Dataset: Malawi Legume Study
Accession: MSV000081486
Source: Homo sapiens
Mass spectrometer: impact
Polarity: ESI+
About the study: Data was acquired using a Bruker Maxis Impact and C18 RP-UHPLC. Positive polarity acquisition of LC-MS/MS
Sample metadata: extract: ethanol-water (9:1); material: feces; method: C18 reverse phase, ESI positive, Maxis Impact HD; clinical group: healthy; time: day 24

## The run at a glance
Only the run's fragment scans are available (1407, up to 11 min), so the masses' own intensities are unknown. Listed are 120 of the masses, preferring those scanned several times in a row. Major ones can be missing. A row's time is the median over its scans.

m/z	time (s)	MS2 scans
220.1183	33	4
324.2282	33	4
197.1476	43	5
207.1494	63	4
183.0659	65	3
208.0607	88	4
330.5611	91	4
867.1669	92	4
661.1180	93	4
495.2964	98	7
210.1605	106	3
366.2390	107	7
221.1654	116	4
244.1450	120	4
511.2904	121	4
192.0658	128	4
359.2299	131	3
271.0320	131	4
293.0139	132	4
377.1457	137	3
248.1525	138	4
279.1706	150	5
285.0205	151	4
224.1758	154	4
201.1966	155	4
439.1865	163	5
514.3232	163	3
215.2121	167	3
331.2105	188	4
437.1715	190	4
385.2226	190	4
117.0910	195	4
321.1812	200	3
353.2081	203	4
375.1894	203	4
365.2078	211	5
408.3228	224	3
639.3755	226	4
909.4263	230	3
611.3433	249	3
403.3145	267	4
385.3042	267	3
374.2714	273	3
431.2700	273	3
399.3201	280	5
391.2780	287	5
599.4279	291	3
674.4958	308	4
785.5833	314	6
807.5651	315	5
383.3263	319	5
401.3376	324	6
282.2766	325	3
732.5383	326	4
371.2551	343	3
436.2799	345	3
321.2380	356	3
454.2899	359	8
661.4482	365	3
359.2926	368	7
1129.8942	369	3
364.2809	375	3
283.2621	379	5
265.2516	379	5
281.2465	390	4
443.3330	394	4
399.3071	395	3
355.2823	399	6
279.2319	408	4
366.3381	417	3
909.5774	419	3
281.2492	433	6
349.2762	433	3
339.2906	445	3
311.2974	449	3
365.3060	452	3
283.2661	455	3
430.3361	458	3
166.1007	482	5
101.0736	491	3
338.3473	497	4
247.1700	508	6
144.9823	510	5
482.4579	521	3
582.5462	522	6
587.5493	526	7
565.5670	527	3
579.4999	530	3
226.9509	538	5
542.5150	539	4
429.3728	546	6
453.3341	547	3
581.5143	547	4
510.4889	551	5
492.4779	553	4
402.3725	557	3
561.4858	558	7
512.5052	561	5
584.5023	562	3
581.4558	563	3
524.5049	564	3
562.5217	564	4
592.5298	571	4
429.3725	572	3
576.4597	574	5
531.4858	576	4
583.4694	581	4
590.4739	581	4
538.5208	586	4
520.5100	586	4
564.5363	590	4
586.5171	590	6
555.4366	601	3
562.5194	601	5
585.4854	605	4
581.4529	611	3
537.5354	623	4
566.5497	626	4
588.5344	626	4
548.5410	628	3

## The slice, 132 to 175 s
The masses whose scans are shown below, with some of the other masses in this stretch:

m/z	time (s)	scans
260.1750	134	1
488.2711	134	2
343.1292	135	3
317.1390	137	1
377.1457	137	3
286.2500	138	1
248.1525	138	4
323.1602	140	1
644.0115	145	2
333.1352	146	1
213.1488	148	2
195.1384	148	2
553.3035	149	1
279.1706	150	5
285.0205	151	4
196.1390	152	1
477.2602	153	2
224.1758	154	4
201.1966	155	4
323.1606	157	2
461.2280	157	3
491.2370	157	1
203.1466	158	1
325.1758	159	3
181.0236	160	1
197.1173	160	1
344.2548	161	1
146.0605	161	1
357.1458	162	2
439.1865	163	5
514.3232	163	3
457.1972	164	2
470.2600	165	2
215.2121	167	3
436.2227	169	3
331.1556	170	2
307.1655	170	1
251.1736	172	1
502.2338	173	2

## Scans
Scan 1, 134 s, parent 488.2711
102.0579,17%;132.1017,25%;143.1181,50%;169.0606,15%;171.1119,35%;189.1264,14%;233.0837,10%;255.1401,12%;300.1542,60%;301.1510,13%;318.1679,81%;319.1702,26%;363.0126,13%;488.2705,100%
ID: Small ions: 143.1181 C7H15N2O+. No formula scored well. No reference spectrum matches.

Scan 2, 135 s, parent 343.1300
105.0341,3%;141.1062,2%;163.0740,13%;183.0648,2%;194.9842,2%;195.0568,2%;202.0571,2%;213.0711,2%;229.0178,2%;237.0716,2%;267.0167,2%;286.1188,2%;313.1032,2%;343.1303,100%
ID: No formula scored well. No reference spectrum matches.

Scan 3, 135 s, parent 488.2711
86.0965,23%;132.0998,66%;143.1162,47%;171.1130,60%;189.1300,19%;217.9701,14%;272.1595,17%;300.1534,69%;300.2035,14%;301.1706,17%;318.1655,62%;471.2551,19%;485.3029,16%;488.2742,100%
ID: Small ions: 86.0965 C5H12N+. Commonly read as 86.0965 (leucine or isoleucine immonium), though other structures fit. No formula scored well. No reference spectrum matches.

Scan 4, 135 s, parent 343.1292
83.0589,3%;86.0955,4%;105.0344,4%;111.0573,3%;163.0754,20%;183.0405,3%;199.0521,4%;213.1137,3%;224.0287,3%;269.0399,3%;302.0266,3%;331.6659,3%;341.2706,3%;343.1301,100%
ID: Ion formula probably C18H19N2O5+. A better scan would help confirm this.
Fragment ions:
343.1301 C18H19N2O5+ (precursor)
183.0405 C7H7N2O4+
163.0754 C10H11O2+
86.0955 C5H12N+
83.0589 C4H7N2+

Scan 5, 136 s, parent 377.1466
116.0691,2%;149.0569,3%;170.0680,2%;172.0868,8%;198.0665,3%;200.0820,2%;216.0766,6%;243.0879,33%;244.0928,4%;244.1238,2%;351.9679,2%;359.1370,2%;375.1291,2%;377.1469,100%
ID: [M+H]+ of C17H20N4O6, probably Riboflavin, Cc1cc2nc3c(=O)[nH]c(=O)nc-3n(CC(O)C(O)C(O)CO)c2cc1C. Likely class: Pteridines and derivatives.
Candidates for C17H20N4O6 [M+H]+, with the chance of each:
Riboflavin, Cc1cc2nc3c(=O)[nH]c(=O)nc-3n(CC(O)C(O)C(O)CO)c2cc1C 80%
Cc1cc2nc3[nH]c(=O)n(CC(O)C(O)C(O)CO)c(=O)c3nc2cc1C 7%
Cc1ccc2c(nc3c(=O)[nH]c(=O)nc-3n2CC(O)C(O)C(O)CO)c1C 4%
Cc1ccc2nc3c(=O)[nH]c(=O)nc-3n(CC(O)C(O)C(O)CO)c2c1C 3%
none of these 6%
Fragment ions:
377.1469 C17H21N4O6+ (precursor)
216.0766 C11H10N3O2+
172.0868 C10H10N3+
116.0691 C5H10NO2+

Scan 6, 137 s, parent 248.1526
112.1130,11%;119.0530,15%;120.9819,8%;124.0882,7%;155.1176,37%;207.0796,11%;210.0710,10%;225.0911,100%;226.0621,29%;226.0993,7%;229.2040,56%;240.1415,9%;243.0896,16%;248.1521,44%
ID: No formula scored well. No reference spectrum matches.

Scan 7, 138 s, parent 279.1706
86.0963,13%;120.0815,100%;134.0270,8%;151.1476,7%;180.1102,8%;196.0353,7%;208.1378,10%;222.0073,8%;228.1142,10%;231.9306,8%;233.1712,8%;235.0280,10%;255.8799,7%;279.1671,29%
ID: C15H23N2O3+; most likely C15H22N2O3 as [M+H]+. No structure assigned.

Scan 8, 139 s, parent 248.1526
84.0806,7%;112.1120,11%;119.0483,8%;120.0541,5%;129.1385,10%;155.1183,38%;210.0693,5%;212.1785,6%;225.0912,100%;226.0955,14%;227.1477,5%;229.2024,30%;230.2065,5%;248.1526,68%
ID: Small ions: 155.1183 C8H15N2O+, 129.1385 C7H17N2+, 112.1120 C7H14N+, 84.0806 C5H10N+. No formula scored well. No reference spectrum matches.

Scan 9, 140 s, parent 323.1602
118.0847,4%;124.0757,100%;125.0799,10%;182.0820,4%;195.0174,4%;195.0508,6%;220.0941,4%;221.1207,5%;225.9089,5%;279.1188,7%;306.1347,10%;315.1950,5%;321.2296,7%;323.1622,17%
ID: Ion formula probably C16H23N2O5+.
Fragment ions:
323.1622 C16H23N2O5+ (precursor)
220.0941 C12H14NO3+
124.0757 C7H10NO+
118.0847 C5H12NO2+

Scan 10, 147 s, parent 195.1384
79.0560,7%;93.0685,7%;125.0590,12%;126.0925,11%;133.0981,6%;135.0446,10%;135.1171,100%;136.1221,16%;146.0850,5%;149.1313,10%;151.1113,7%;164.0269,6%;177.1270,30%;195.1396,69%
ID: Precursor loses H2O to 177.1270, CH2O2 to 149.1313, C2H4O2 to 135.1171. Small ions: 149.1313 C11H17+, 135.1171 C10H15+. No formula scored well. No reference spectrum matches.

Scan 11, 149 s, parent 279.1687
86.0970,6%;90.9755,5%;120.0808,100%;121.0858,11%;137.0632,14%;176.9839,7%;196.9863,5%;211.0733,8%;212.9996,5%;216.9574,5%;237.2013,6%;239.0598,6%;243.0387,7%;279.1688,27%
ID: Ion formula probably C15H23N2O3+. Likely class: Carboxylic acids and derivatives.
Fragment ions:
279.1688 C15H23N2O3+ (precursor)
120.0808 C8H10N+
86.0970 C5H12N+

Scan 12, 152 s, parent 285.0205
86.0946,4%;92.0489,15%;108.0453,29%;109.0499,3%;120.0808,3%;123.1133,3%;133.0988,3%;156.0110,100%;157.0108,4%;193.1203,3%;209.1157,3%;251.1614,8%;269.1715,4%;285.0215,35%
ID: [M+H]+ of C10H9ClN4O2S, probably Sulfachloropyridazine, Nc1ccc(S(=O)(=O)Nc2ccc(Cl)nn2)cc1. Likely class: Benzene and substituted derivatives.
Candidates for C10H9ClN4O2S [M+H]+, with the chance of each:
Sulfachloropyridazine, Nc1ccc(S(=O)(=O)Nc2ccc(Cl)nn2)cc1 86%
Sulfaclozine, Nc1ccc(S(=O)(=O)Nc2cncc(Cl)n2)cc1 4%
none of these 10%
Fragment ions:
285.0215 C10H10ClN4O2S+ (precursor)
156.0110 C6H6NO2S+ (piece *S(=O)(=O)c1ccc(N)cc1)
92.0489 C6H6N+ (piece *c1ccc(N)cc1)

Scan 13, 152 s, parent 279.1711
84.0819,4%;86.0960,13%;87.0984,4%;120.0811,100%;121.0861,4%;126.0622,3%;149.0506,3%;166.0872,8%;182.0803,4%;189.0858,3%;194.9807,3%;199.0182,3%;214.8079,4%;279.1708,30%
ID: Tentatively H-Phe-Leu-OH, CC(C)CC(NC(=O)C(N)Cc1ccccc1)C(=O)O or a related isomer (C15H22N2O3, [M+H]+). Likely class: Carboxylic acids and derivatives.
Fragment ions:
279.1708 C15H23N2O3+ (precursor)
120.0811 C8H10N+
86.0960 C5H12N+

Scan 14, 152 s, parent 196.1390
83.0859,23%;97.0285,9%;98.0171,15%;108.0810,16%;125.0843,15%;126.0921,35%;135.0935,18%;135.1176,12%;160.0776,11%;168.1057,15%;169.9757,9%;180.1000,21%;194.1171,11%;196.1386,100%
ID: Precursor loses C2H4 to 168.1057. No formula scored well. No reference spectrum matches.

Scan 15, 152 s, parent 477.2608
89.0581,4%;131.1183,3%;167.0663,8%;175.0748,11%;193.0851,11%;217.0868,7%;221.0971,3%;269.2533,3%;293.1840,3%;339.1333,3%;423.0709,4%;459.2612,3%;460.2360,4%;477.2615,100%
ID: Small ions: 131.1183 C6H15N2O+, 89.0581 C4H9O2+. Commonly read as 89.0581 (polyethylene glycol unit), though other structures fit. No formula scored well. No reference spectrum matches.

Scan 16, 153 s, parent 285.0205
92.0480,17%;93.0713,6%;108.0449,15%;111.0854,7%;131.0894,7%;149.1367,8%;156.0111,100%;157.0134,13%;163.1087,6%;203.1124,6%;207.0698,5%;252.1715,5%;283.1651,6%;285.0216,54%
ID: [M+H]+ of C10H9ClN4O2S; best candidate, uncertain: Sulfachloropyridazine, Nc1ccc(S(=O)(=O)Nc2ccc(Cl)nn2)cc1. Likely class: Benzene and substituted derivatives.
Candidates for C10H9ClN4O2S [M+H]+, with the chance of each:
Sulfachloropyridazine, Nc1ccc(S(=O)(=O)Nc2ccc(Cl)nn2)cc1 56%
Sulfaclozine, Nc1ccc(S(=O)(=O)Nc2cncc(Cl)n2)cc1 37%
sulfachlorpyrazine, Nc1ccc(S(=O)(=O)Nc2cnc(Cl)cn2)cc1 3%
none of these 4%
Fragment ions:
285.0216 C10H10ClN4O2S+ (precursor)
156.0111 C6H6NO2S+
108.0449 C6H6NO+
92.0480 C6H6N+

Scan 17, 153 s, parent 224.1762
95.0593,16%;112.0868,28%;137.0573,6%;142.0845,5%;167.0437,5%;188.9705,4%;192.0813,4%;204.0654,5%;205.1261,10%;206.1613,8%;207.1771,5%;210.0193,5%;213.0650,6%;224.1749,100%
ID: Tentatively N-[2-(1H-imidazol-5-yl)ethyl]heptanamide, CCCCCCC(=O)NCCc1cnc[nH]1 or a related isomer (C12H21N3O, [M+H]+).

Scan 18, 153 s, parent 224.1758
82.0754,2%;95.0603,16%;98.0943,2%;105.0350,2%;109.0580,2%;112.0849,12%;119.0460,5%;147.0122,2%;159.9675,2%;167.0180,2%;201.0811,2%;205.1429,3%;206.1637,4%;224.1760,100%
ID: Tentatively N-[2-(1H-imidazol-5-yl)ethyl]heptanamide, CCCCCCC(=O)NCCc1cnc[nH]1 or a related isomer (C12H21N3O, [M+H]+).

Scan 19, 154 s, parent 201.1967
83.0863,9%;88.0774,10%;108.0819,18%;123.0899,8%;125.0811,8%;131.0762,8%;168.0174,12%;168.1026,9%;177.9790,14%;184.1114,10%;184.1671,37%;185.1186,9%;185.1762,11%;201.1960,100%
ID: Ion formula probably C11H25N2O+.

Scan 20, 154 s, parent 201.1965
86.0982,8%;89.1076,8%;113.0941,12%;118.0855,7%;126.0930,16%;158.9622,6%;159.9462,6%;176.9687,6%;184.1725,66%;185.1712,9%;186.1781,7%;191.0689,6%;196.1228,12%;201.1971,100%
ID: Small ions: 89.1076 C4H13N2+. No formula scored well. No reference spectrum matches.

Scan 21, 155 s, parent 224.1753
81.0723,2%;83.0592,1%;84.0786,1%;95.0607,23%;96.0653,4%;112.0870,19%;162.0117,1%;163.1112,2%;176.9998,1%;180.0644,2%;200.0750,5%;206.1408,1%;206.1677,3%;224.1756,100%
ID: Tentatively histamine-C7:0, CCCCCCC(=O)NCCc1ncc[nH]1 or a related isomer (C12H21N3O, [M+H]+).
Candidates for C12H21N3O [M+H]+, with the chance of each:
histamine-C7:0, CCCCCCC(=O)NCCc1ncc[nH]1 44%
N-[2-(1H-imidazol-5-yl)ethyl]heptanamide, CCCCCCC(=O)NCCc1cnc[nH]1 3%
none of these 53%
Fragment ions:
224.1756 C12H22N3O+ (precursor)
163.1112 C11H15O+
112.0870 C5H10N3+
95.0607 C5H7N2+
83.0592 C4H7N2+

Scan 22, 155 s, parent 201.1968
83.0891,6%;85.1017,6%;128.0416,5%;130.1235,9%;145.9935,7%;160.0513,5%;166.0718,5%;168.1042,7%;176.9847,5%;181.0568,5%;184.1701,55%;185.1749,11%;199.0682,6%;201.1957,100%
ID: C11H25N2O+; most likely C11H24N2O as [M+H]+. No structure assigned.
Candidates for C11H24N2O [M+H]+, with the chance of each:
N-(3-aminopropyl)octanamide, CCCCCCCC(=O)NCCCN 5%
N-(2-aminoethyl)nonanamide, CCCCCCCCC(=O)NCCN 5%
none of these 90%
Fragment ions:
201.1957 C11H25N2O+ (precursor)
184.1701 C11H22NO+
85.1017 C6H13+

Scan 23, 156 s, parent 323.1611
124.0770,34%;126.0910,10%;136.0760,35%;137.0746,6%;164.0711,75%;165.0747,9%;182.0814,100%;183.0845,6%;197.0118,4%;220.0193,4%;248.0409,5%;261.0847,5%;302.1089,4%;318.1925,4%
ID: Ion formula probably C16H23N2O5+.
Fragment ions:
261.0847 C13H13N2O4+
182.0814 C9H12NO3+
164.0711 C9H10NO2+
136.0760 C8H10NO+
126.0910 C7H12NO+

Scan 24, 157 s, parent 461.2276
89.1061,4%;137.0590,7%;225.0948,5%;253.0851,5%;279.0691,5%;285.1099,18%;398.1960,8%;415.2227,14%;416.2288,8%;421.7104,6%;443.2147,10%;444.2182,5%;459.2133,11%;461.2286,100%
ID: Precursor loses H2O to 443.2147. Candidate ion formulas, none certain: C24H33N2O7+, score 0.85. The first would be C24H32N2O7 as [M+H]+. If C24H33N2O7+: fragments: 443.2147 C24H31N2O6+, 415.2227 C23H31N2O5+, 398.1960 C23H28NO5+, 285.1099 C17H17O4+, 253.0851 C16H13O3+, 225.0948 C8H17O7+, 137.0590 C8H9O2+, 89.1061 C4H13N2+. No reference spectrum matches.

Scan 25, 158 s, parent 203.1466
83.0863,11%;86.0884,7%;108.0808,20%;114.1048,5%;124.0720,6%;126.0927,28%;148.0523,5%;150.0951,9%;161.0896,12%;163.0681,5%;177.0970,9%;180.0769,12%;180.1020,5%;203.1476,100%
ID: Small ions: 83.0863 C6H11+. No formula scored well. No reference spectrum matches.

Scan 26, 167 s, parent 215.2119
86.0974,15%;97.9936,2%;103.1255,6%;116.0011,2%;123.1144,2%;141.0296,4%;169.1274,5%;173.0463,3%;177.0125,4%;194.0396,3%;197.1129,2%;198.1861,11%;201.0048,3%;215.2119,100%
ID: C12H27N2O+; most likely C12H26N2O as [M+H]+. No structure assigned.

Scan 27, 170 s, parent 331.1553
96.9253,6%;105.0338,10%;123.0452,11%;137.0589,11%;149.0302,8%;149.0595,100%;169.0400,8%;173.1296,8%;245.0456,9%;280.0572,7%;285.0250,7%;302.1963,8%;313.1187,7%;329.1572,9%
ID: C19H23O5+; most likely C19H22O5 as [M+H]+. No structure assigned.
Fragment ions:
149.0595 C9H9O2+
137.0589 C8H9O2+
105.0338 C7H5O+

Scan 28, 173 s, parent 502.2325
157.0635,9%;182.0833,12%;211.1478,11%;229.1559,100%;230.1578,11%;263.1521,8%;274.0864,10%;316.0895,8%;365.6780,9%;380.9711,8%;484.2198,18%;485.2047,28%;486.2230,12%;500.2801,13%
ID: Precursor loses NH3 to 485.2047, H2O to 484.2198. Candidate ion formulas, none certain: C19H41N3O8PS+, score 0.10. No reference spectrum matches.

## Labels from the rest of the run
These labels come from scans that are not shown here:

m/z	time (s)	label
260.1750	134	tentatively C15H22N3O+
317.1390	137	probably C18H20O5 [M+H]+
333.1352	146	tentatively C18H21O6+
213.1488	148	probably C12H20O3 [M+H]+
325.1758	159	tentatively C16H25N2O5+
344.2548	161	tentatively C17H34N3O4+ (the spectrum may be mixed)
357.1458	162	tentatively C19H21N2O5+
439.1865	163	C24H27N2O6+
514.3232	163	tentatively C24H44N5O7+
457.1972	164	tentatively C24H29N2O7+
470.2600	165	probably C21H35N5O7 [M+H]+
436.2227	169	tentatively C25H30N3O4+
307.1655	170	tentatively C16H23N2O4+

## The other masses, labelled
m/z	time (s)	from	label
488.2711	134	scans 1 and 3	unassigned
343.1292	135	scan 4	tentatively C18H19N2O5+
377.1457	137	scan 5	likely Riboflavin, C17H20N4O6 [M+H]+
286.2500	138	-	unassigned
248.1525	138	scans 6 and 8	unassigned
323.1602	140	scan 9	tentatively C16H23N2O5+
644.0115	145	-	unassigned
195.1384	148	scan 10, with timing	probably [M+H-H2O]+ of the molecule that gives 213.1488 (C12H20O3)
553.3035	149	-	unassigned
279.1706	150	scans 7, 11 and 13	tentatively H-Phe-Leu-OH or an isomer, C15H22N2O3 [M+H]+
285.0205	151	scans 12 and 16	likely Sulfachloropyridazine, C10H9ClN4O2S [M+H]+, often an added standard
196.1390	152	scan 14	unassigned
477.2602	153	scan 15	unassigned
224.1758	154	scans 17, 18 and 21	tentatively N-[2-(1H-imidazol-5-yl)ethyl]heptanamide or an isomer, C12H21N3O [M+H]+
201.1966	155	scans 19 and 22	probably C11H24N2O [M+H]+
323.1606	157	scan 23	tentatively C16H23N2O5+
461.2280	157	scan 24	unassigned
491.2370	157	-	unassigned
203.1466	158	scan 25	unassigned
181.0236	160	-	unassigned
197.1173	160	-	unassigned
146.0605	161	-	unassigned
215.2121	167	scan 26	probably C12H26N2O [M+H]+
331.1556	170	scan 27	probably C19H22O5 [M+H]+
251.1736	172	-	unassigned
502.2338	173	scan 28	unassigned

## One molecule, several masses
- At 148 s, 2 masses probably come from one molecule, C12H20O3: 213.1488 [M+H]+ and 195.1384 [M+H-H2O]+.